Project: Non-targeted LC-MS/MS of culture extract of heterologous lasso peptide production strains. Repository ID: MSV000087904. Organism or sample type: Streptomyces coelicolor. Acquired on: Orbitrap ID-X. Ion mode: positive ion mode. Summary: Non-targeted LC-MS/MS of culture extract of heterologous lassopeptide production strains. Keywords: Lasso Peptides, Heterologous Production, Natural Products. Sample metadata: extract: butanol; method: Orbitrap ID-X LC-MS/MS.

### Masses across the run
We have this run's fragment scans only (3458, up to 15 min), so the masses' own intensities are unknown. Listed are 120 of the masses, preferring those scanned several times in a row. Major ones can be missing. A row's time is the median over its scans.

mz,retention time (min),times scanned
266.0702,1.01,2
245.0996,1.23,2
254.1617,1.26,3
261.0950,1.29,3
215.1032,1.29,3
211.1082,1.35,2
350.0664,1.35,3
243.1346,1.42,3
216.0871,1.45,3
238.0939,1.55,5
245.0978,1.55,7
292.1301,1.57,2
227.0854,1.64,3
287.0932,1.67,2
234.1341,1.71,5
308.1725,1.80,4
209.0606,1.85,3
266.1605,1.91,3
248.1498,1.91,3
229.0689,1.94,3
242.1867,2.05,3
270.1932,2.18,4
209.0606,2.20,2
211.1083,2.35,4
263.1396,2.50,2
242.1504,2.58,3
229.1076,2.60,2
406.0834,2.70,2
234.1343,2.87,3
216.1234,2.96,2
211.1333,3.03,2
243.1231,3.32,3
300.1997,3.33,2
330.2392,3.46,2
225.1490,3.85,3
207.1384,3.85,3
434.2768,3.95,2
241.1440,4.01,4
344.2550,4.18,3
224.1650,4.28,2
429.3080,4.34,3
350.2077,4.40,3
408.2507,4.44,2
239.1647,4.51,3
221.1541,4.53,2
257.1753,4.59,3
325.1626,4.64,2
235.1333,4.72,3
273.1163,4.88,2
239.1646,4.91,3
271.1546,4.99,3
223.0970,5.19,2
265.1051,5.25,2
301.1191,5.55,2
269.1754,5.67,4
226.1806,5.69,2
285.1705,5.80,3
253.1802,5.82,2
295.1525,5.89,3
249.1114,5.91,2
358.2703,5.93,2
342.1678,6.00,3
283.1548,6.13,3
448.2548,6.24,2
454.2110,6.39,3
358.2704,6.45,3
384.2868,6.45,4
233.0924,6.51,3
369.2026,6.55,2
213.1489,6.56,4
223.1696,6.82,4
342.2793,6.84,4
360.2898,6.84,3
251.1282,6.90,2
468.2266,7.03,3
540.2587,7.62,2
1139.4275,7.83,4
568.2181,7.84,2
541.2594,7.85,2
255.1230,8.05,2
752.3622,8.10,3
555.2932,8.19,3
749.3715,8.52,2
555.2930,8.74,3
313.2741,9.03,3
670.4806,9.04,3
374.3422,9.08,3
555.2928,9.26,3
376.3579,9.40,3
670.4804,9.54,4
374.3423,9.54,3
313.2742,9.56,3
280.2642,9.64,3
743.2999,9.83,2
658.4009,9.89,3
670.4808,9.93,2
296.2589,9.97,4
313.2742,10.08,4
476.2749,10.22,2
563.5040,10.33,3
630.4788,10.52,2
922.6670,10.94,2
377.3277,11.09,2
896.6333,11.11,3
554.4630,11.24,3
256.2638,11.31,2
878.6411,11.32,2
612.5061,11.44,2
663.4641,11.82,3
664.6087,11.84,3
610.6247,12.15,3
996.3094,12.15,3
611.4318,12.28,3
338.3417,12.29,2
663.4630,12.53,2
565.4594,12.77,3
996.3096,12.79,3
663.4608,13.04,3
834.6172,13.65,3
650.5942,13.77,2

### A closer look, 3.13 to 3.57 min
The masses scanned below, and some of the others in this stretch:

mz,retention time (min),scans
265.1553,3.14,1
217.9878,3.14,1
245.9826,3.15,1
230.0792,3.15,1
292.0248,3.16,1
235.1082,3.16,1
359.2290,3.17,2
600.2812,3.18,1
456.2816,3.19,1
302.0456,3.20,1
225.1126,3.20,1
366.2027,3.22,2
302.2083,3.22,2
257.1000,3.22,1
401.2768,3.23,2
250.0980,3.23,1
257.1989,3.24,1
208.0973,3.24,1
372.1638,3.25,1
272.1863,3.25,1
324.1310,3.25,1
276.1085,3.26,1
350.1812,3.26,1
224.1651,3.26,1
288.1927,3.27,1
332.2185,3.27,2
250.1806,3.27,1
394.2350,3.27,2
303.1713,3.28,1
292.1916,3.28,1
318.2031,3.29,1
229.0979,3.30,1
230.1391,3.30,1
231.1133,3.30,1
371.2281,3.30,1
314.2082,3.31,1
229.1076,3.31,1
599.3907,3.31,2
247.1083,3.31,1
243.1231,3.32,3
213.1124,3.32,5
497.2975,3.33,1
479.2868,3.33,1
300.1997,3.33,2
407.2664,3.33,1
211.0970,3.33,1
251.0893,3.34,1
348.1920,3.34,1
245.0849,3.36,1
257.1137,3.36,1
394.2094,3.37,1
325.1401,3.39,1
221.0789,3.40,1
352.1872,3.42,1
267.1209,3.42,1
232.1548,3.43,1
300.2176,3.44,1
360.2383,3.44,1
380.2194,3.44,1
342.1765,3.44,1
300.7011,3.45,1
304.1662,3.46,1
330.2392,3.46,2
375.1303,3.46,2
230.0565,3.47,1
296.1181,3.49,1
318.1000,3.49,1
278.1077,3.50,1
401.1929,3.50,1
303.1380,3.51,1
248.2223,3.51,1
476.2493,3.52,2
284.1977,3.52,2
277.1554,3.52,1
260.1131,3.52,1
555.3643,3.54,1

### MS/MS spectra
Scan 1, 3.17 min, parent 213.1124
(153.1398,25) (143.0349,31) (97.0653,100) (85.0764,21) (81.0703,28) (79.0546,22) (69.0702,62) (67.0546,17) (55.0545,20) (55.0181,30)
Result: The ion is C11H17O4+. Confidence 1.00.
Peak assignments:
m/z 55.0181 C3H3O+
m/z 55.0545 C4H7+
m/z 67.0546 C5H7+
m/z 69.0702 C5H9+
m/z 79.0546 C6H7+
m/z 81.0703 C6H9+
m/z 97.0653 C6H9O+

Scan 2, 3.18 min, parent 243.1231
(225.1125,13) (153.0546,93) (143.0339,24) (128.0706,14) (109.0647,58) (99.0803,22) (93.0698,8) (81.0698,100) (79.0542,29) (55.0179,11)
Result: Likely formula C12H18O5 ([M+H]+, ion C12H19O5+). Confidence 0.80.
Peak assignments:
m/z 55.0179 C3H3O+
m/z 79.0542 C6H7+
m/z 81.0698 C6H9+
m/z 93.0698 C7H9+
m/z 99.0803 C6H11O+
m/z 109.0647 C7H9O+
m/z 143.0339 C6H7O4+
m/z 153.0546 C8H9O3+ (loss of C4H10O2)
m/z 225.1125 C12H17O4+ (loss of H2O)

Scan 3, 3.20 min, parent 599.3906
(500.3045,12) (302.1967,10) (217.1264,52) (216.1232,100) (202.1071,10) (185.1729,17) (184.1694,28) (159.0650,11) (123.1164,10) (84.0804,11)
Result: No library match. No confident formula. Low-mass fragments fit 123.1164 C9H15+, 84.0804 C5H10N+.

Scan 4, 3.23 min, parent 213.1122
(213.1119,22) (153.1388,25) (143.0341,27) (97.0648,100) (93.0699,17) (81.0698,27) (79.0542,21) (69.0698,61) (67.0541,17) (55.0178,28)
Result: The ion is C11H17O4+. Confidence 1.00.
Peak assignments:
m/z 55.0178 C3H3O+
m/z 67.0541 C5H7+
m/z 69.0698 C5H9+
m/z 79.0542 C6H7+
m/z 81.0698 C6H9+
m/z 93.0699 C7H9+
m/z 97.0648 C6H9O+
m/z 143.0341 C6H7O4+ (loss of C5H10)
m/z 213.1119 C11H17O4+ precursor

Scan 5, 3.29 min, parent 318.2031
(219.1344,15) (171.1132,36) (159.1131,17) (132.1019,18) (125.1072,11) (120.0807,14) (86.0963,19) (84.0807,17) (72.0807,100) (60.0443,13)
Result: Likely formula C14H27N3O5 ([M+H]+, ion C14H28N3O5+). Confidence 0.94. Class: Polypeptides.
Peak assignments:
m/z 60.0443 C2H6NO+
m/z 72.0807 C4H10N+
m/z 84.0807 C5H10N+
m/z 86.0963 C5H12N+
m/z 120.0807 C8H10N+
m/z 125.1072 C7H13N2+
m/z 132.1019 C6H14NO2+
m/z 159.1131 C7H15N2O2+
m/z 171.1132 C8H15N2O2+
m/z 219.1344 C9H19N2O4+ (loss of C5H9NO)

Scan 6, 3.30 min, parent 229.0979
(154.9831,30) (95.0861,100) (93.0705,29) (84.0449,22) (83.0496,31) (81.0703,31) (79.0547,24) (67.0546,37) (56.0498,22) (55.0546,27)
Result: Best ion formula, uncertain: C13H13N2O2+. This scan alone may not settle the call. Confidence 0.77.
Peak assignments:
m/z 55.0546 C4H7+
m/z 56.0498 C3H6N+
m/z 67.0546 C5H7+
m/z 79.0547 C6H7+
m/z 81.0703 C6H9+
m/z 83.0496 C5H7O+
m/z 84.0449 C4H6NO+
m/z 93.0705 C7H9+

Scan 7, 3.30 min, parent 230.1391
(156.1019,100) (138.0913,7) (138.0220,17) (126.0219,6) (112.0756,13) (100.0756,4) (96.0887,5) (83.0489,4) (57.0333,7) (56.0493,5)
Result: Likely formula C11H19NO4 ([M+H]+, ion C11H20NO4+). Confidence 0.85.
Peak assignments:
m/z 56.0493 C3H6N+
m/z 57.0333 C3H5O+
m/z 83.0489 C5H7O+
m/z 100.0756 C5H10NO+
m/z 112.0756 C6H10NO+
m/z 138.0913 C8H12NO+ (loss of C3H8O3)
m/z 156.1019 C8H14NO2+ (loss of C3H6O2)

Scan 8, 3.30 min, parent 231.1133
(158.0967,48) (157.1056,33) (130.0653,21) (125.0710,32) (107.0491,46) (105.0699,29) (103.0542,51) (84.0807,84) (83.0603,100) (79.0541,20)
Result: Tentatively Tetrahydroharman-3-carboxylic acid, CC1NC(C(=O)O)Cc2c1[nH]c1ccccc21 (C13H14N2O2, [M+H]+). This scan alone may not settle the call. Confidence 0.56.
Peak assignments:
m/z 79.0541 C6H7+
m/z 83.0603 C4H7N2+
m/z 84.0807 C5H10N+
m/z 103.0542 C8H7+
m/z 105.0699 C8H9+
m/z 107.0491 C7H7O+
m/z 125.0710 C6H9N2O+
m/z 130.0653 C9H8N+
m/z 158.0967 C11H12N+ (loss of C2H3NO2)
Possible structures for C13H14N2O2 [M+H]+ (probability):
Tetrahydroharman-3-carboxylic acid, CC1NC(C(=O)O)Cc2c1[nH]c1ccccc21: 56%
not listed: 44%

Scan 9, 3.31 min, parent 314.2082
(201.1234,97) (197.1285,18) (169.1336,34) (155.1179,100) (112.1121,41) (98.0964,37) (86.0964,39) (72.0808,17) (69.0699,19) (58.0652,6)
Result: Likely formula C15H27N3O4 ([M+H]+, ion C15H28N3O4+). Confidence 0.77. Class: Carboxylic acids and derivatives.
Peak assignments:
m/z 58.0652 C3H8N+
m/z 69.0699 C5H9+
m/z 72.0808 C4H10N+
m/z 86.0964 C5H12N+
m/z 98.0964 C6H12N+
m/z 112.1121 C7H14N+
m/z 155.1179 C8H15N2O+
m/z 169.1336 C9H17N2O+
m/z 197.1285 C10H17N2O2+
m/z 201.1234 C9H17N2O3+

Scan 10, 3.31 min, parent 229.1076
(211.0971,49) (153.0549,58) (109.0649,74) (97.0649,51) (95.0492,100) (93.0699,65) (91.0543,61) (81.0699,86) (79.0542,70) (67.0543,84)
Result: Likely formula C11H16O5 ([M+H]+, ion C11H17O5+). Confidence 0.94.
Peak assignments:
m/z 67.0543 C5H7+
m/z 79.0542 C6H7+
m/z 81.0699 C6H9+
m/z 91.0543 C7H7+
m/z 93.0699 C7H9+
m/z 95.0492 C6H7O+
m/z 97.0649 C6H9O+
m/z 109.0649 C7H9O+
m/z 153.0549 C8H9O3+ (loss of C3H8O2)
m/z 211.0971 C11H15O4+ (loss of H2O)

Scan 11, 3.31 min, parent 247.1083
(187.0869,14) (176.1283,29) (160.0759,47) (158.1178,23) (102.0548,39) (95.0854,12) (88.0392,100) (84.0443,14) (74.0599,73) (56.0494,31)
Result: Likely formula C13H14N2O3 ([M+H]+, ion C13H15N2O3+). Confidence 0.83.
Peak assignments:
m/z 56.0494 C3H6N+
m/z 74.0599 C3H8NO+
m/z 84.0443 C4H6NO+
m/z 88.0392 C3H6NO2+
m/z 95.0854 C7H11+
m/z 102.0548 C4H8NO2+
m/z 160.0759 C10H10NO+ (loss of C3H5NO2)
m/z 187.0869 C11H11N2O+ (loss of C2H4O2)

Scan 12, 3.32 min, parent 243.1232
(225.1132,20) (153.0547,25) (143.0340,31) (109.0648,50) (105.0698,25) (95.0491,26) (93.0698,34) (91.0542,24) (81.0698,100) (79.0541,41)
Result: C12H19O5+ fits the precursor's mass; [M+H]+ of C12H18O5. Structure not assigned.
Peak assignments:
m/z 79.0541 C6H7+
m/z 81.0698 C6H9+
m/z 91.0542 C7H7+
m/z 93.0698 C7H9+
m/z 95.0491 C6H7O+
m/z 105.0698 C8H9+
m/z 109.0648 C7H9O+
m/z 143.0340 C6H7O4+
m/z 153.0547 C8H9O3+ (loss of C4H10O2)

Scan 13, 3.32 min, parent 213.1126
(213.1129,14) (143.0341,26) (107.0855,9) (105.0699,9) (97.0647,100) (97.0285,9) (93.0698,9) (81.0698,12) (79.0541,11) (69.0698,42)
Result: The ion is C11H17O4+. Confidence 1.00.
Peak assignments:
m/z 69.0698 C5H9+
m/z 79.0541 C6H7+
m/z 81.0698 C6H9+
m/z 93.0698 C7H9+
m/z 97.0285 C5H5O2+
m/z 97.0647 C6H9O+
m/z 105.0699 C8H9+
m/z 107.0855 C8H11+
m/z 143.0341 C6H7O4+ (loss of C5H10)
m/z 213.1129 C11H17O4+ precursor

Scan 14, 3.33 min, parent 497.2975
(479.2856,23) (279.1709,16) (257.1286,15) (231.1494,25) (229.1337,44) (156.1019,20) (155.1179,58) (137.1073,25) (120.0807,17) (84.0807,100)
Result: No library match. Ranked ion formulas (unconfirmed): C24H41N4O7+ 0.67. The first would be C24H40N4O7 as [M+H]+. Under C24H41N4O7+: fragments: 479.2856 C24H39N4O6+, 279.1709 C15H23N2O3+, 257.1286 C15H17N2O2+, 231.1494 C14H19N2O+, 229.1337 C14H17N2O+, 156.1019 C8H14NO2+, 155.1179 C8H15N2O+, 137.1073 C8H13N2+, 120.0807 C8H10N+, 84.0807 C5H10N+. Neutral losses: H2O to 479.2856.

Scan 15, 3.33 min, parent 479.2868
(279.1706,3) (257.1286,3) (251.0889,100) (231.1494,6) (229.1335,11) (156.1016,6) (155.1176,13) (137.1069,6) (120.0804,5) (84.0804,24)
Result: Best ion formula, uncertain: C24H39N4O6+. This spectrum alone may not be enough to confirm it. Confidence 0.64.
Peak assignments:
m/z 84.0804 C5H10N+
m/z 120.0804 C8H10N+
m/z 137.1069 C8H13N2+
m/z 155.1176 C8H15N2O+
m/z 156.1016 C8H14NO2+
m/z 229.1335 C14H17N2O+
m/z 231.1494 C14H19N2O+
m/z 251.0889 C11H13N3O4+•

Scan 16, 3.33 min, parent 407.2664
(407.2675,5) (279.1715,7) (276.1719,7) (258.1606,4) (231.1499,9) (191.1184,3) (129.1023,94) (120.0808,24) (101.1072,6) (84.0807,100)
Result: [M+H]+ of C21H34N4O4; a weak lead is Lys-Phe-Leu, CC(C)CC(NC(=O)C(Cc1ccccc1)NC(=O)C(N)CCCCN)C(=O)O or something close to it. Confidence 0.53.
Peak assignments:
m/z 84.0807 C5H10N+
m/z 101.1072 C5H13N2+
m/z 120.0808 C8H10N+
m/z 129.1023 C6H13N2O+
m/z 231.1499 C14H19N2O+
m/z 407.2675 C21H35N4O4+ precursor

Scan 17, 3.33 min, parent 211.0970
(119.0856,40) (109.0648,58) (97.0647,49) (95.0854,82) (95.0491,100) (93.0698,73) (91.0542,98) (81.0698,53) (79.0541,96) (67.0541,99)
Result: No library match. No confident formula. Neutral losses: C5H8O4 to 79.0541. Low-mass fragments fit 119.0856 C9H11+, 109.0648 C7H9O+, 97.0647 C6H9O+, 95.0854 C7H11+, 95.0491 C6H7O+, 93.0698 C7H9+, 91.0542 C7H7+, 81.0698 C6H9+, 79.0541 C6H7+, 67.0541 C5H7+.

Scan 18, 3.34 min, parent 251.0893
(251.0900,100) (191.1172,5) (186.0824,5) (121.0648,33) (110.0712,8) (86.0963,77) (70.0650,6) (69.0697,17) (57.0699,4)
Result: Comes out with scan 10, and together they fit one molecule, C11H16O5, as [M+H]+ there and [M+Na]+ here. From this scan alone: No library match. Ranked ion formulas (unconfirmed): C9H19N2O2S2+ 0.10. Low-mass fragments fit 121.0648 C8H9O+, 110.0712 C5H8N3+, 86.0963 C5H12N+, 70.0650 C4H8N+, 69.0697 C5H9+, 57.0699 C4H9+.

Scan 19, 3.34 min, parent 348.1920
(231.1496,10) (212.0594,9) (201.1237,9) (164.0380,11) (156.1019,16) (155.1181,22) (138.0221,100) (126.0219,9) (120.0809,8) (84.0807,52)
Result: The ion is C18H26N3O4+. This ion alone may not settle the call. Confidence 0.95.
Peak assignments:
m/z 84.0807 C5H10N+
m/z 120.0809 C8H10N+
m/z 155.1181 C8H15N2O+
m/z 156.1019 C8H14NO2+
m/z 201.1237 C9H17N2O3+
m/z 231.1496 C14H19N2O+

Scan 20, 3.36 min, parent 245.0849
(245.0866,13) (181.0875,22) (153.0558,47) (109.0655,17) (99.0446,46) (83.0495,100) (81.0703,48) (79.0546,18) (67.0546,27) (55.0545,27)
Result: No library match. No confident formula. Low-mass fragments fit 99.0446 C5H7O2+, 83.0495 C5H7O+, 81.0703 C6H9+, 79.0546 C6H7+, 67.0546 C5H7+, 55.0545 C4H7+.

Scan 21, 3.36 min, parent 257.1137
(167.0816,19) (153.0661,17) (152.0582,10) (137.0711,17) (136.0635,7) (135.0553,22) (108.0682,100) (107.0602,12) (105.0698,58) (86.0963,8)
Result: Best ion formula, uncertain: C11H17N2O5+. Confidence 0.76.
Peak assignments:
m/z 86.0963 C5H12N+
m/z 105.0698 C8H9+
m/z 107.0602 C6H7N2+
m/z 108.0682 C6H8N2+•
m/z 135.0553 C7H7N2O+
m/z 137.0711 C7H9N2O+
m/z 153.0661 C7H9N2O2+
m/z 167.0816 C8H11N2O2+ (loss of C3H6O3)

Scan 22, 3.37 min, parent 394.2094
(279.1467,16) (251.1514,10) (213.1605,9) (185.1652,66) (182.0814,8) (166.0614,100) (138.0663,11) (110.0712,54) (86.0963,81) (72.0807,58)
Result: Likely formula C18H27N5O5 ([M+H]+, ion C18H28N5O5+). Confidence 0.94. Class: Carboxylic acids and derivatives.
Peak assignments:
m/z 72.0807 C4H10N+
m/z 86.0963 C5H12N+
m/z 110.0712 C5H8N3+
m/z 138.0663 C6H8N3O+
m/z 166.0614 C7H8N3O2+
m/z 182.0814 C9H12NO3+
m/z 185.1652 C10H21N2O+
m/z 213.1605 C11H21N2O2+
Possible structures for C18H27N5O5 [M+H]+ (probability):
CC(C)CC(NC(=O)C(Cc1cnc[nH]1)NC=O)C(=O)N1CCCC1C(=O)O (in silico): 7%
CCC(C)C(NC=O)C(=O)NC(Cc1cnc[nH]1)C(=O)N1CCCC1C(=O)O (in silico): 3%
not listed: 90%

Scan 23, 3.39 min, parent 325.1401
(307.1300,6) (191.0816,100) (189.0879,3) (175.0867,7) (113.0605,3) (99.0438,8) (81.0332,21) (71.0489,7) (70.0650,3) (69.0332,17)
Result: [M+H]+ of C15H20N2O6, probably Quinoxalinedione + 2Methyl +, Cc1cc2[nH]c(=O)c(=O)n(CC(O)C(O)C(O)CO)c2cc1C. Confidence 0.83. Class: Diazanaphthalenes.
Peak assignments:
m/z 69.0332 C4H5O+
m/z 71.0489 C4H7O+
m/z 81.0332 C5H5O+
m/z 99.0438 C5H7O2+
m/z 175.0867 C10H11N2O+
m/z 191.0816 C10H11N2O2+ (*n1c(=O)c(=O)[nH]c2cc(C)c(C)cc21)
m/z 307.1300 C15H19N2O5+ (loss of H2O)
Possible structures for C15H20N2O6 [M+H]+ (probability):
Quinoxalinedione + 2Methyl +, Cc1cc2[nH]c(=O)c(=O)n(CC(O)C(O)C(O)CO)c2cc1C: 83%
not listed: 17%

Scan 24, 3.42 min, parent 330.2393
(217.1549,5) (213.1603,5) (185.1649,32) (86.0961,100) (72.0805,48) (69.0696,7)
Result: Likely formula C16H31N3O4 ([M+H]+, ion C16H32N3O4+). Confidence 0.98.
Peak assignments:
m/z 69.0696 C5H9+
m/z 72.0805 C4H10N+
m/z 86.0961 C5H12N+
m/z 185.1649 C10H21N2O+
m/z 213.1603 C11H21N2O2+
m/z 217.1549 C10H21N2O3+
Possible structures for C16H31N3O4 [M+H]+ (probability):
Leu-Val-Val, CC(C)CC(N)C(=O)NC(C(=O)NC(C(=O)O)C(C)C)C(C)C: 11%
Ile-Val-Val, CCC(C)C(N)C(=O)NC(C(=O)NC(C(=O)O)C(C)C)C(C)C: 5%
Val-Ile-Val, CCC(C)C(NC(=O)C(N)C(C)C)C(=O)NC(C(=O)O)C(C)C: 5%
Val-Leu-Val, CC(C)CC(NC(=O)C(N)C(C)C)C(=O)NC(C(=O)O)C(C)C: 3%
not listed: 76%

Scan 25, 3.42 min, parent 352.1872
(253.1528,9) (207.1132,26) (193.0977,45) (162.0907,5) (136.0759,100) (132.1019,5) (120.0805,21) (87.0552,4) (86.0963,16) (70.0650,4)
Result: Likely formula C17H25N3O5 ([M+H]+, ion C17H26N3O5+). Confidence 0.96.
Peak assignments:
m/z 70.0650 C4H8N+
m/z 86.0963 C5H12N+
m/z 120.0805 C8H10N+
m/z 132.1019 C6H14NO2+
m/z 136.0759 C8H10NO+
m/z 162.0907 C10H12NO+
m/z 193.0977 C10H13N2O2+
m/z 207.1132 C11H15N2O2+
Possible structures for C17H25N3O5 [M+H]+ (probability):
Gly-Tyr-Leu, CC(C)CC(NC(=O)C(Cc1ccc(O)cc1)NC(=O)CN)C(=O)O: 7%
Gly-Leu-Tyr, CC(C)CC(NC(=O)CN)C(=O)NC(Cc1ccc(O)cc1)C(=O)O: 4%
not listed: 89%

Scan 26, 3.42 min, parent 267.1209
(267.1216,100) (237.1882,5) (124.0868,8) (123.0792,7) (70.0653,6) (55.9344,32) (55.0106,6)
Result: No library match. No confident formula. Low-mass fragments fit 124.0868 C6H10N3+, 70.0653 C4H8N+.

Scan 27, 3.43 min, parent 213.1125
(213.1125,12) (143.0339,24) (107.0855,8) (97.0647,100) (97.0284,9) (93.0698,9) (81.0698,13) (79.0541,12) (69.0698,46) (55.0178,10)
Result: The ion is C11H17O4+. Confidence 1.00.
Peak assignments:
m/z 55.0178 C3H3O+
m/z 69.0698 C5H9+
m/z 79.0541 C6H7+
m/z 81.0698 C6H9+
m/z 93.0698 C7H9+
m/z 97.0284 C5H5O2+
m/z 97.0647 C6H9O+
m/z 107.0855 C8H11+
m/z 143.0339 C6H7O4+ (loss of C5H10)
m/z 213.1125 C11H17O4+ precursor

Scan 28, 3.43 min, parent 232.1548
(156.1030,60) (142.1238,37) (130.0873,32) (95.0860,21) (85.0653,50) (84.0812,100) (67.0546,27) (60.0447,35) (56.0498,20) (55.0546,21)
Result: Best ion formula, uncertain: C11H22NO4+. Confidence 0.89. Class: Carboxylic acids and derivatives.
Peak assignments:
m/z 55.0546 C4H7+
m/z 56.0498 C3H6N+
m/z 60.0447 C2H6NO+
m/z 67.0546 C5H7+
m/z 84.0812 C5H10N+
m/z 85.0653 C5H9O+
m/z 95.0860 C7H11+

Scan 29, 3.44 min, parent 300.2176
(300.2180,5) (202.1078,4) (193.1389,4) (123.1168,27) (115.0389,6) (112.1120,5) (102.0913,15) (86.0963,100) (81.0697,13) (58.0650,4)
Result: The ion is C16H30NO4+. Confidence 1.00.
Peak assignments:
m/z 58.0650 C3H8N+
m/z 81.0697 C6H9+
m/z 86.0963 C5H12N+
m/z 102.0913 C5H12NO+
m/z 112.1120 C7H14N+
m/z 115.0389 C5H7O3+
m/z 123.1168 C9H15+
m/z 300.2180 C16H30NO4+ precursor

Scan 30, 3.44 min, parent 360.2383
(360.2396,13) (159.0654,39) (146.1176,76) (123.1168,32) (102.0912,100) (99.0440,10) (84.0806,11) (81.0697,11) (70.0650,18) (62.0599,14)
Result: Likely formula C18H33NO6 ([M+H]+, ion C18H34NO6+). Confidence 0.97.
Peak assignments:
m/z 62.0599 C2H8NO+
m/z 70.0650 C4H8N+
m/z 81.0697 C6H9+
m/z 84.0806 C5H10N+
m/z 99.0440 C5H7O2+
m/z 102.0912 C5H12NO+
m/z 123.1168 C9H15+
m/z 146.1176 C7H16NO2+
m/z 159.0654 C7H11O4+
m/z 360.2396 C18H34NO6+ precursor
Possible structures for C18H33NO6 [M+H]+ (probability):
COC(=O)CCC(=O)OC1CC(C)(C)N(OCC(C)(C)O)C(C)(C)C1: 4%
CC(C)(O)CON1C(C)(C)CC(OC(=O)CCCC(=O)O)CC1(C)C: 3%
CC1(C)CC(O)CC(C)(C)N1CCOCCOC(=O)CCCC(=O)O (in silico): 3%
not listed: 90%

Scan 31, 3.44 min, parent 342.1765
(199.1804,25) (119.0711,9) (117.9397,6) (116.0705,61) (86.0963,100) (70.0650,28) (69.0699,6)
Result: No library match. Ranked ion formulas (unconfirmed): C13H28NO9+ 0.54. Under C13H28NO9+: peaks explained: 119.0711 C5H11O3+, 69.0699 C5H9+.

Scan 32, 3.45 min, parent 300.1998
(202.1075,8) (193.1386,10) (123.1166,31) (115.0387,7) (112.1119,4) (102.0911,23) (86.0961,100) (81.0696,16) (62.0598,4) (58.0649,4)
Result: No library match. Ranked ion formulas (unconfirmed): C16H30NO2S+ 0.43. Low-mass fragments fit 123.1166 C9H15+, 102.0911 C5H12NO+, 86.0961 C5H12N+, 81.0696 C6H9+.

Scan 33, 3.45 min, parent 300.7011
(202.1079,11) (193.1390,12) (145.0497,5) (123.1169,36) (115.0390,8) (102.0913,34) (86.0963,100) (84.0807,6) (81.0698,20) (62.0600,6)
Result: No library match. No confident formula. Low-mass fragments fit 86.0963 C5H12N+, 84.0807 C5H10N+, 81.0698 C6H9+, 62.0600 C2H8NO+.

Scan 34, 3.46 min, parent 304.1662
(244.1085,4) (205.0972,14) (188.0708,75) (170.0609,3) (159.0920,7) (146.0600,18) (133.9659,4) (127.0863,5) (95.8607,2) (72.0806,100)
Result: Formula C16H21N3O3, ion [M+H]+. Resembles Val-trp (CC(C)C(N)C(=O)NC(Cc1c[nH]c2ccccc12)C(=O)O) but not peak for peak; possibly an isomer. Class: Organic acids and derivatives > Carboxylic acids and derivatives.
Peak assignments:
m/z 72.0806 C4H10N+
m/z 127.0863 C6H11N2O+
m/z 146.0600 C9H8NO+
m/z 159.0920 C10H11N2+
m/z 170.0609 C11H8NO+
m/z 188.0708 C11H10NO2+
m/z 205.0972 C11H13N2O2+ (loss of C5H9NO)

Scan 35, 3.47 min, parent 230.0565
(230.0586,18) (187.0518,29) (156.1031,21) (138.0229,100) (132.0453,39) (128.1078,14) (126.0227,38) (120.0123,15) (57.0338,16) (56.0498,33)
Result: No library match. No confident formula. Low-mass fragments fit 57.0338 C3H5O+, 56.0498 C3H6N+.

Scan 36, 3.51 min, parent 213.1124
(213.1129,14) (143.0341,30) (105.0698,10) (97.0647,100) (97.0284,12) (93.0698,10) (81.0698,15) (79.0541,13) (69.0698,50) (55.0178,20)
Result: The ion is C11H17O4+. Confidence 1.00.
Peak assignments:
m/z 55.0178 C3H3O+
m/z 69.0698 C5H9+
m/z 79.0541 C6H7+
m/z 81.0698 C6H9+
m/z 93.0698 C7H9+
m/z 97.0284 C5H5O2+
m/z 97.0647 C6H9O+
m/z 105.0698 C8H9+
m/z 143.0341 C6H7O4+ (loss of C5H10)
m/z 213.1129 C11H17O4+ precursor

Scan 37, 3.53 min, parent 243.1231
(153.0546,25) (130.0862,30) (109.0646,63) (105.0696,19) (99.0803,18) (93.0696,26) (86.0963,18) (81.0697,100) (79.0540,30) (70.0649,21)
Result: Formula C12H18O5 ([M+H]+), rings plus double bonds: 4. No structure assigned.
Peak assignments:
m/z 79.0540 C6H7+
m/z 81.0697 C6H9+
m/z 93.0696 C7H9+
m/z 99.0803 C6H11O+
m/z 105.0696 C8H9+
m/z 109.0646 C7H9O+
m/z 153.0546 C8H9O3+ (loss of C4H10O2)

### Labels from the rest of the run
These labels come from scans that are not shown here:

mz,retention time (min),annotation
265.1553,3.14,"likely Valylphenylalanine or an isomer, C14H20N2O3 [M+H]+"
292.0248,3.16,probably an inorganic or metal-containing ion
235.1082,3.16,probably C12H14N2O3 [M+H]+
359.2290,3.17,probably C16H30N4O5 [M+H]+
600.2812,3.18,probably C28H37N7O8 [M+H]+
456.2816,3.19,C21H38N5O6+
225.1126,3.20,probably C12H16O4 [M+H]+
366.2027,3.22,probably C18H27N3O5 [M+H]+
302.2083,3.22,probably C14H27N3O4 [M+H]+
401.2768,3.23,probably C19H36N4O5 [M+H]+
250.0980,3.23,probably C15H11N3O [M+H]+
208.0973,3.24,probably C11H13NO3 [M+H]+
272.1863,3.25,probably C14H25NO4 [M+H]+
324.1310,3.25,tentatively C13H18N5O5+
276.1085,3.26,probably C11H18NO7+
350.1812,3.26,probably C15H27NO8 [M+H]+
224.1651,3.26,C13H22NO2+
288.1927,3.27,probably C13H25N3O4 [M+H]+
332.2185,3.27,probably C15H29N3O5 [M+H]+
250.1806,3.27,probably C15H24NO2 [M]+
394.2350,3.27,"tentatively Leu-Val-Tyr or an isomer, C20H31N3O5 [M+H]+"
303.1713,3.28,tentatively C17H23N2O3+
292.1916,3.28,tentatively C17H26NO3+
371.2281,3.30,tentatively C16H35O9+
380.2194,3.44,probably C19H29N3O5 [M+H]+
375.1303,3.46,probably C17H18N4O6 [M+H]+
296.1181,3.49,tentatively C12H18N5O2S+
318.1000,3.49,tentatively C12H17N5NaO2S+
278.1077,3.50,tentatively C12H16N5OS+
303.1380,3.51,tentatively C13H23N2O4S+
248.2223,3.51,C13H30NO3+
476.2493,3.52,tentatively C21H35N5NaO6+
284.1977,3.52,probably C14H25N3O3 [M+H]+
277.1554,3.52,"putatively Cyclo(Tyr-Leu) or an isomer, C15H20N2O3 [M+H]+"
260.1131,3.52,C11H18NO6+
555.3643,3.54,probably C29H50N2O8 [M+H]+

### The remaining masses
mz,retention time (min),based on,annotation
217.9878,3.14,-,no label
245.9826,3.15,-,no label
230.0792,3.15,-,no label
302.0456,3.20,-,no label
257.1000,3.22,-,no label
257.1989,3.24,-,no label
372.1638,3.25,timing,probably [M+Na]+ of the molecule that gives 350.1812 (C15H27NO8)
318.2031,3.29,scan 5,probably C14H27N3O5 [M+H]+
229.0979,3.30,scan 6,tentatively C13H13N2O2+
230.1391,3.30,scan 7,probably C11H19NO4 [M+H]+
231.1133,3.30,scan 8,"tentatively Tetrahydroharman-3-carboxylic acid, C13H14N2O2 [M+H]+"
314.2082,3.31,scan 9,probably C15H27N3O4 [M+H]+
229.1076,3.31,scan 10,probably C11H16O5 [M+H]+
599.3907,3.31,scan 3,no label
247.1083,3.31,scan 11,probably C13H14N2O3 [M+H]+
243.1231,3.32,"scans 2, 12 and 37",probably C12H18O5 [M+H]+
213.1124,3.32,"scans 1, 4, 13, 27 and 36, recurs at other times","C11H17O4+ (perhaps background, or a peak's tail)"
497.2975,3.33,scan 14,no label
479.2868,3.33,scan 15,tentatively C24H39N4O6+
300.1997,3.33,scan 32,no label
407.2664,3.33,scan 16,"tentatively Lys-Phe-Leu or an isomer, C21H34N4O4 [M+H]+"
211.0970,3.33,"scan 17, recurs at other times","no label (perhaps background, or a peak's tail)"
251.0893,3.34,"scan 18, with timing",probably [M+Na]+ of the molecule that gives 229.1076 (C11H16O5)
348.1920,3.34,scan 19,probably C18H26N3O4+
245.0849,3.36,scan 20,no label
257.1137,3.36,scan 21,tentatively C11H17N2O5+
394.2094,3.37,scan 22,probably C18H27N5O5 [M+H]+
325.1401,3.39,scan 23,"likely Quinoxalinedione + 2Methyl +, C15H20N2O6 [M+H]+"
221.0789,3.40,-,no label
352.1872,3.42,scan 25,probably C17H25N3O5 [M+H]+
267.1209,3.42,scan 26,no label
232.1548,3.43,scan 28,tentatively C11H22NO4+
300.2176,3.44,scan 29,C16H30NO4+
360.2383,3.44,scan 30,probably C18H33NO6 [M+H]+
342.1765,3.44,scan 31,no label
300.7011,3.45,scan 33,no label
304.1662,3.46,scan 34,"tentatively Val-trp or an isomer, C16H21N3O3 [M+H]+"
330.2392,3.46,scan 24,probably C16H31N3O4 [M+H]+
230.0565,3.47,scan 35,no label
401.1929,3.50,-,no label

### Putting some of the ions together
- At 3.26 min, 2 masses probably come from one molecule, C15H27NO8: 350.1812 [M+H]+ and 372.1638 [M+Na]+.
- At 3.31 min, 2 masses probably come from one molecule, C11H16O5: 229.1076 [M+H]+ and 251.0893 [M+Na]+.